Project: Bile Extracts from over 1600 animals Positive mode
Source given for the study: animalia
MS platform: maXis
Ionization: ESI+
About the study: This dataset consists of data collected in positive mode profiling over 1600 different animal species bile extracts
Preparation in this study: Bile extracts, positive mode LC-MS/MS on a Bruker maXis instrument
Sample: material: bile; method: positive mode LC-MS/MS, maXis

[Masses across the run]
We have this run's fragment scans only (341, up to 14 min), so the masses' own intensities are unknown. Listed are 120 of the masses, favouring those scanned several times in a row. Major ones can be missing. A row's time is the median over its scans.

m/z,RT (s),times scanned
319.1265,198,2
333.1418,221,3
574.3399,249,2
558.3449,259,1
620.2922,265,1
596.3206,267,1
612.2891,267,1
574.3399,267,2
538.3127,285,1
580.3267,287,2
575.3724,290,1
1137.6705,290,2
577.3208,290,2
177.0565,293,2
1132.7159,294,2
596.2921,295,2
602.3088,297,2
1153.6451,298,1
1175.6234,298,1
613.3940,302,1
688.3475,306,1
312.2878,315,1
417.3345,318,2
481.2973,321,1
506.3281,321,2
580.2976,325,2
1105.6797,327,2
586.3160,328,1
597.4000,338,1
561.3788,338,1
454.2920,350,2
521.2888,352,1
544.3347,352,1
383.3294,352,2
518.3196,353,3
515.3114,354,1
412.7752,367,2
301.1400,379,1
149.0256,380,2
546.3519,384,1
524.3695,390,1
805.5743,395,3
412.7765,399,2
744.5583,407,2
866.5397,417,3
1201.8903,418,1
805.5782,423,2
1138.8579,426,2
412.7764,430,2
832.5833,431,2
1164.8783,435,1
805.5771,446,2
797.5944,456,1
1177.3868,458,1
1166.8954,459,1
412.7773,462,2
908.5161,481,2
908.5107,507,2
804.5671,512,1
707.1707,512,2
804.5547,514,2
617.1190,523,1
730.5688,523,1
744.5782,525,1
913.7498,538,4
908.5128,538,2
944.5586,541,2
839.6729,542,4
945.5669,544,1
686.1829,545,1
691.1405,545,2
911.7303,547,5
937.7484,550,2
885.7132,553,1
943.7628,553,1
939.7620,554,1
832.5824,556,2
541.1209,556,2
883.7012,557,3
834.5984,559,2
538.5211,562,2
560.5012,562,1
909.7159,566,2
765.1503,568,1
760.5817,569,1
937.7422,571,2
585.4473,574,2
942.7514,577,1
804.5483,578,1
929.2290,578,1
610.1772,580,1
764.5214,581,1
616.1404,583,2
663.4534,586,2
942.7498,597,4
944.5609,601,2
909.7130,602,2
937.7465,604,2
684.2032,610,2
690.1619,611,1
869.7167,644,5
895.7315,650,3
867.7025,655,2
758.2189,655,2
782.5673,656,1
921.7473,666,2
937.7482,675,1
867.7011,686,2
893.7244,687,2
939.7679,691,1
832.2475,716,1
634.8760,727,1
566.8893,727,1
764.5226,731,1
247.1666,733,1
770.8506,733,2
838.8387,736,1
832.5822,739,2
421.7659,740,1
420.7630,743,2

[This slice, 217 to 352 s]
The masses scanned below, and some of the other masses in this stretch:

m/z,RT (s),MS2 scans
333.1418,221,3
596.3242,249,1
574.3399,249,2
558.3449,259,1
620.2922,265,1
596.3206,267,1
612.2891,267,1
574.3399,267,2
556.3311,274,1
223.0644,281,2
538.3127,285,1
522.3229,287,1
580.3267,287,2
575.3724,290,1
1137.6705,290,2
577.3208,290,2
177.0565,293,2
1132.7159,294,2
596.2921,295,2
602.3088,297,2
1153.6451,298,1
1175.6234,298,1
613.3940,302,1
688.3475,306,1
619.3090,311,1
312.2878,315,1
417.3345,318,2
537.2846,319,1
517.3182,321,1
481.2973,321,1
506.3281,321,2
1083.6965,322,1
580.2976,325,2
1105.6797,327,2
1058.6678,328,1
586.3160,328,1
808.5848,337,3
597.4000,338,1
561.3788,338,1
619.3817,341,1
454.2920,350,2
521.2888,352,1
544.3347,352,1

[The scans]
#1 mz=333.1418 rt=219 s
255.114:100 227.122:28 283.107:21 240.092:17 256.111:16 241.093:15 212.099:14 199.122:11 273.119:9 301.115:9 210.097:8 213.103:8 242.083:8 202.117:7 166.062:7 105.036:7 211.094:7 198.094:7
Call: Ion formula probably C17H21N2O5+. This ion alone may not settle the call. Confidence 0.67.
Peaks:
199.122: C13H15N2+
213.103: C13H13N2O+
255.114: C15H15N2O2+
283.107: C16H15N2O3+
301.115: C16H17N2O4+

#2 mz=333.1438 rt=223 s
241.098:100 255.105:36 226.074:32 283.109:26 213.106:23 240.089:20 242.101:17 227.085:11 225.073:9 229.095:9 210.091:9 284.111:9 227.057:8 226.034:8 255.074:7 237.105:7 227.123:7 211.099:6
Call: C17H21N2O5+; most likely C17H20N2O5 as [M+H]+. No structure assigned. Confidence 0.88.
Peaks:
210.091: C14H12NO+
229.095: C13H13N2O2+
241.098: C14H13N2O2+
255.074: C14H11N2O3+
283.109: C16H15N2O3+

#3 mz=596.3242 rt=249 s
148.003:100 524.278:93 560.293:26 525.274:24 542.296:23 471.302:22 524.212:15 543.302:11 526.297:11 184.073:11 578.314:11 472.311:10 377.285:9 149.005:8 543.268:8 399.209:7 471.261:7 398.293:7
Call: [M+Na]+ of C29H51NO8S; a weak lead is CC(CCC(O)C(C)C(=O)NCCS(=O)(=O)O)C1CCC2C3C(O)CC4CC(O)CCC4(C)C3CC(O)C12C or something close to it. Confidence 0.59. Likely class: Steroids and steroid derivatives.
Peaks:
472.311: C25H46NO5S+
578.314: C29H49NNaO7S+

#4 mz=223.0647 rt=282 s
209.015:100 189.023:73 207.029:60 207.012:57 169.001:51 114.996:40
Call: Likely siloxane background ion. This scan alone may not settle the call. Confidence 0.93.

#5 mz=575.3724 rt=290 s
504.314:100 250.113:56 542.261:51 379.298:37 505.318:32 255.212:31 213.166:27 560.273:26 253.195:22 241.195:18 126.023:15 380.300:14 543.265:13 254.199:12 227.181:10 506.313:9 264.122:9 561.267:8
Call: [M+NH4]+ of C29H51NO7S; a weak lead is CC(CCCC(C)C1CCC2C3C(O)CC4CC(O)CCC4(C)C3CC(O)C12C)C(=O)NCCS(=O)(=O)O or something close to it. Confidence 0.52. Likely class: Steroids and steroid derivatives.
Structure candidates for C29H51NO7S [M+NH4]+, most likely first:
CC(CCCC(C)C1CCC2C3C(O)CC4CC(O)CCC4(C)C3CC(O)C12C)C(=O)NCCS(=O)(=O)O 0.15
CC(CCCC(C)C1C(O)CC2C3C(O)CC4CC(O)CCC4(C)C3CCC21C)C(=O)NCCS(=O)(=O)O (in silico) 0.05
something else 0.80
Peaks:
126.023: C2H8NO3S+
213.166: C13H25S+
227.181: C14H27S+
241.195: C18H25+
253.195: C19H25+
264.122: C14H18NO4+
504.314: C29H46NO4S+
506.313: C25H48NO7S+

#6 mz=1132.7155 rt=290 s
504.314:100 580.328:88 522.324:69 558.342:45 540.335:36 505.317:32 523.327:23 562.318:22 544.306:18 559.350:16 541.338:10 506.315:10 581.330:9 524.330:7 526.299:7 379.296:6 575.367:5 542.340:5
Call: Elutes with scan 5, and together they fit one molecule, C29H51NO7S, as [M+NH4]+ there and [2M+NH4]+ here. The ion is then C58H106N3O14S2+.

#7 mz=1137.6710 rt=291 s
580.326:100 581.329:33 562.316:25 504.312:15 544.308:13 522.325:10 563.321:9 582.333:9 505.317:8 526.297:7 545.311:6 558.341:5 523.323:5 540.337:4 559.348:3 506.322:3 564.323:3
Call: Elutes with scan 5, and together they fit one molecule, C29H51NO7S, as [M+NH4]+ there and [2M+Na]+ here. So this ion is probably C58H102N2NaO14S2+.

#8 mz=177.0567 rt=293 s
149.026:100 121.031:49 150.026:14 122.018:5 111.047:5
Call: Formula candidates: C7H13O3S+, score 0.53. If C7H13O3S+: assigned product ions: 149.026 C5H9O3S+, 121.031 C4H9O2S+. Losses from the precursor: C2H4 to 149.026.

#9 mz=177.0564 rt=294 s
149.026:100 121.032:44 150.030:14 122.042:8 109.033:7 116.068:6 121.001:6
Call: Formula candidates: C7H13O3S+, score 0.21. Losses from the precursor: C2H4 to 149.026.

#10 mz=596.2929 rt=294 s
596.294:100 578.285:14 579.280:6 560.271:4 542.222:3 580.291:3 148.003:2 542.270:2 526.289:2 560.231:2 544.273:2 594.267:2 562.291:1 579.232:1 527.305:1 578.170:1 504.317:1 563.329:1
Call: Losses from the precursor: H2O to 578.285, 2 H2O to 560.271.

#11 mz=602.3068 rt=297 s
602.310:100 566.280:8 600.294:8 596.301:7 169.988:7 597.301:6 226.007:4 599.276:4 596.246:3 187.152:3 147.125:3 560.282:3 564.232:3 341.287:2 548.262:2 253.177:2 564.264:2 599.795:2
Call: By mass alone: 147.125 C5H15N4O+.

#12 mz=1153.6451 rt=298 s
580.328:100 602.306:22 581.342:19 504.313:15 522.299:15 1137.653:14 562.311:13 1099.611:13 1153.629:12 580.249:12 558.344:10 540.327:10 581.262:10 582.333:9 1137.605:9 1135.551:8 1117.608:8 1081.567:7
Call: Ion formula probably C58H102KN2O14S2+. This ion alone may not settle the call. Some main peaks are unassigned, so the spectrum may be mixed.

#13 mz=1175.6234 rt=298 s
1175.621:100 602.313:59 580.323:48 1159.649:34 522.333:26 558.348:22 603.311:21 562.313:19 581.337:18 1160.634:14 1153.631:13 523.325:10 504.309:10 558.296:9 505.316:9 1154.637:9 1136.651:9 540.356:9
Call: Ion formula probably C58H101KN2NaO14S2+. This ion alone may not settle the call. Some main peaks are unassigned, so the spectrum may be mixed.

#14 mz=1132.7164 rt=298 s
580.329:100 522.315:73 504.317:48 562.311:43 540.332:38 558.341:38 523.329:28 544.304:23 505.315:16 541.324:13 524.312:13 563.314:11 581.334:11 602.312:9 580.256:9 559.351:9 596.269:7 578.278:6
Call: Appears at about the same time as scan 5, and together they fit one molecule, C29H51NO7S, as [M+NH4]+ there and [2M+NH4]+ here. The ion is then C58H106N3O14S2+.

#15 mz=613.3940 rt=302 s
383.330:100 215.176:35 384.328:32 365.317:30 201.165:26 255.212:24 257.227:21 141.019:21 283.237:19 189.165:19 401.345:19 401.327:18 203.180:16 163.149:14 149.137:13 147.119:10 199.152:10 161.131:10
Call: C33H57O10+; most likely C33H56O10 as [M+H]+. No structure assigned. Confidence 0.83. Likely class: Steroids and steroid derivatives.
Peaks:
141.019: C6H5O4+
161.131: C12H17+
163.149: C12H19+
189.165: C14H21+
201.165: C15H21+
203.180: C15H23+
255.212: C19H27+
257.227: C19H29+
383.330: C27H43O+
401.327: C23H45O5+

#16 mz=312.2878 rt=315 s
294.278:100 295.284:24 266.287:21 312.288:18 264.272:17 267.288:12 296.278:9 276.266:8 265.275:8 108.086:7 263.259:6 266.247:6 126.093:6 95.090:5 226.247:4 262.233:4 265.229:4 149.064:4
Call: The ion is C19H38NO2+. This scan alone may not settle the call. Confidence 0.98.
Peaks:
266.247: C17H32NO+
276.266: C19H34N+
294.278: C19H36NO+
312.288: precursor

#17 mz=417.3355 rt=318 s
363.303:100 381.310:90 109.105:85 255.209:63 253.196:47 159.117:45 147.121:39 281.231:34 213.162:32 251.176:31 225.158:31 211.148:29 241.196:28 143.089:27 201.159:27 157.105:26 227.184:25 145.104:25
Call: The ion is C27H45O3+. This scan alone may not settle the call. Some main peaks are unassigned, so the spectrum may be mixed.

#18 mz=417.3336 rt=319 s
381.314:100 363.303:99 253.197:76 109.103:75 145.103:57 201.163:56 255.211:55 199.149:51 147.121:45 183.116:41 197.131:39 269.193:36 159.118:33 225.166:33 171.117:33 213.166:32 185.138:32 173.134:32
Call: The ion is C27H45O3+. This scan alone may not settle the call.

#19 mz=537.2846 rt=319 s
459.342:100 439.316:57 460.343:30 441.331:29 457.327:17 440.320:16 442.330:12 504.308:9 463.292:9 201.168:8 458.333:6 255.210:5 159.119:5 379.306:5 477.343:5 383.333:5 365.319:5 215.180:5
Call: C27H46NaO7S+; most likely C27H46O7S as [M+Na]+. No structure assigned. Some main peaks are unassigned, so the spectrum may be mixed.

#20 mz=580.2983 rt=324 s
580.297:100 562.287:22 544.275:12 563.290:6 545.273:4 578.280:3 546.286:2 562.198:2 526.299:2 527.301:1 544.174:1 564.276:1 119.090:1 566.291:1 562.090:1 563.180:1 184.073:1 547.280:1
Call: Losses from the precursor: H2O to 562.287, 2 H2O to 544.275.

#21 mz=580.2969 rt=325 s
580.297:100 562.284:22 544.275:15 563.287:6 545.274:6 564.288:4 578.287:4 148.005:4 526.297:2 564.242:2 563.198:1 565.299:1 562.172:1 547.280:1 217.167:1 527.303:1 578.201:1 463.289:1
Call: Losses from the precursor: H2O to 562.284, 2 H2O to 544.275.

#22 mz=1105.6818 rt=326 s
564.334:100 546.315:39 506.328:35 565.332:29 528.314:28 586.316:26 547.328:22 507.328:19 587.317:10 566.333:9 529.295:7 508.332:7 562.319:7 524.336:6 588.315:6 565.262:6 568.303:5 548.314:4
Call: Ion formula probably C58H102N2NaO12S2+. Some main peaks are unassigned, so the spectrum may be mixed.

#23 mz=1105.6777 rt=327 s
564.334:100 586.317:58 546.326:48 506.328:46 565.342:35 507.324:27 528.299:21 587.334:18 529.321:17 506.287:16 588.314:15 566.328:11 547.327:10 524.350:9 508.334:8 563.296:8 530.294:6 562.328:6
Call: Ion formula probably C58H102N2NaO12S2+. Some main peaks are unassigned, so the spectrum may be mixed.

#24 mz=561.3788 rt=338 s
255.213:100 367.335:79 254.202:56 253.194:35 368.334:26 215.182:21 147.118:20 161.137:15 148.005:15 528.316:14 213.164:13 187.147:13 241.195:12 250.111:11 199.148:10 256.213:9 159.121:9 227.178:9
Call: Ion formula probably C33H53O7+. This scan alone may not settle the call. Confidence 0.74.
Structure candidates for C33H52O7 [M+H]+, most likely first:
Vitamin D3 glucosiduronate, C=C1CCC(OC2OC(C(=O)O)C(O)C(O)C2O)CC1=CC=C1CCCC2(C)C1CCC2C(C)CCCC(C)C 0.22
something else 0.78
Peaks:
147.118: C11H15+
187.147: C14H19+
199.148: C15H19+
213.164: C16H21+
227.178: C17H23+
241.195: C18H25+
253.194: C19H25+
367.335: C27H43+

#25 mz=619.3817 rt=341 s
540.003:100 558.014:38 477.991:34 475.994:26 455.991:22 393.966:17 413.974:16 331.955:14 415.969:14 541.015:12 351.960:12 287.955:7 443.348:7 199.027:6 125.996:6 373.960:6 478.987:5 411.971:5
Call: The ion is C35H55O9+. This scan alone may not settle the call. Some main peaks are unassigned, so the spectrum may be mixed.

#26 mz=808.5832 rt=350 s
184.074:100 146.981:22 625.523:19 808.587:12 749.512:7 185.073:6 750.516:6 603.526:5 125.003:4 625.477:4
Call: Probably PC 38:5, C46H82NO8P, as [M+H]+. This scan alone may not settle the call. Confidence 0.86.
Peaks:
625.523: C41H69O4+
749.512: C43H74O8P+
808.587: precursor

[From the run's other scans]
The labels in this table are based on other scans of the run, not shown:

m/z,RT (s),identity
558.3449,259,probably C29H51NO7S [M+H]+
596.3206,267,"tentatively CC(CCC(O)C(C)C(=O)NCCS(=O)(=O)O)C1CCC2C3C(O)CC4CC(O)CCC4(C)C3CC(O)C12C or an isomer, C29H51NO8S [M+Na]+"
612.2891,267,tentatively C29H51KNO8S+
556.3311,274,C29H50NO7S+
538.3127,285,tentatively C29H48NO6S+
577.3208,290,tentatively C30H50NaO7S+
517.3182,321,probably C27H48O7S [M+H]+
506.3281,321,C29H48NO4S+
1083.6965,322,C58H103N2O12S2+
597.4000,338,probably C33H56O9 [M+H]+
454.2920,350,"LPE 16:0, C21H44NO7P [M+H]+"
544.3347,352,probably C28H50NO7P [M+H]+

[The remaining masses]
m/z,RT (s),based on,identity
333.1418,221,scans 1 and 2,probably C17H20N2O5 [M+H]+
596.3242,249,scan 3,"tentatively CC(CCC(O)C(C)C(=O)NCCS(=O)(=O)O)C1CCC2C3C(O)CC4CC(O)CCC4(C)C3CC(O)C12C or an isomer, C29H51NO8S [M+Na]+"
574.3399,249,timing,probably [M+H]+ of the molecule that gives 596.3242 (C29H51NO8S)
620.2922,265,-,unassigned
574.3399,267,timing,probably [M+H]+ of the molecule that gives 596.3206 (C29H51NO8S)
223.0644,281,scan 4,probably a siloxane background ion
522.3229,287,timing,probably [M+H-2H2O]+ of the molecule that gives 575.3724 (C29H51NO7S)
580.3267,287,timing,probably [M+Na]+ of the molecule that gives 575.3724 (C29H51NO7S)
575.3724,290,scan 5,"tentatively CC(CCCC(C)C1CCC2C3C(O)CC4CC(O)CCC4(C)C3CC(O)C12C)C(=O)NCCS(=O)(=O)O or an isomer, C29H51NO7S [M+NH4]+"
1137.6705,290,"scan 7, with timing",probably [2M+Na]+ of the molecule that gives 575.3724 (C29H51NO7S)
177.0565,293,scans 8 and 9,unassigned
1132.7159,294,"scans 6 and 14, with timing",probably [2M+NH4]+ of the molecule that gives 575.3724 (C29H51NO7S)
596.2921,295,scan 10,unassigned
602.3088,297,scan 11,unassigned
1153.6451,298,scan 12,tentatively C58H102KN2O14S2+ (the spectrum may be mixed)
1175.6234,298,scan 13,tentatively C58H101KN2NaO14S2+ (the spectrum may be mixed)
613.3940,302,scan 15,probably C33H56O10 [M+H]+
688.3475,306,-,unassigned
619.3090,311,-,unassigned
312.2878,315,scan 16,probably C19H38NO2+
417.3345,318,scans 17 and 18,probably C27H45O3+ (the spectrum may be mixed)
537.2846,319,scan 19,probably C27H46O7S [M+Na]+ (the spectrum may be mixed)
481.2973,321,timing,probably [M+H-2H2O]+ of the molecule that gives 517.3182 (C27H48O7S)
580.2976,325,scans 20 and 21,unassigned
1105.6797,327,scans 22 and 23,tentatively C58H102N2NaO12S2+ (the spectrum may be mixed)
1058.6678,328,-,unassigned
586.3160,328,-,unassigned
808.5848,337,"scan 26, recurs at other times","likely PC 38:5, C46H82NO8P [M+H]+ (perhaps background, or a peak's tail)"
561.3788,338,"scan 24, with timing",probably [M+H-2H2O]+ of the molecule that gives 597.4000 (C33H56O9)
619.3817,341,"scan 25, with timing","probably C35H55O9+ (the spectrum may be mixed), though it may just be [M+Na]+ of the molecule that gives 597.4000 (C33H56O9)"
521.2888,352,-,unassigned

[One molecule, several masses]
- At 249 s, 2 masses probably come from one molecule, tentatively CC(CCC(O)C(C)C(=O)NCCS(=O)(=O)O)C1CCC2C3C(O)CC4CC(O)CCC4(C)C3CC(O)C12C or an isomer (C29H51NO8S): 596.3242 [M+Na]+ and 574.3399 [M+H]+.
- At 267 s, 2 masses probably come from one molecule, tentatively CC(CCC(O)C(C)C(=O)NCCS(=O)(=O)O)C1CCC2C3C(O)CC4CC(O)CCC4(C)C3CC(O)C12C or an isomer (C29H51NO8S): 596.3206 [M+Na]+ and 574.3399 [M+H]+.
- At 290 s, 5 masses probably come from one molecule, tentatively CC(CCCC(C)C1CCC2C3C(O)CC4CC(O)CCC4(C)C3CC(O)C12C)C(=O)NCCS(=O)(=O)O or an isomer (C29H51NO7S): 575.3724 [M+NH4]+, 580.3267 [M+Na]+, 522.3229 [M+H-2H2O]+, 1137.6705 [2M+Na]+ and 1132.7159 [2M+NH4]+.
- At 321 s, 2 masses probably come from one molecule, C27H48O7S: 517.3182 [M+H]+ and 481.2973 [M+H-2H2O]+.
- At 338 s, 2 masses probably come from one molecule, C33H56O9: 597.4000 [M+H]+ and 561.3788 [M+H-2H2O]+.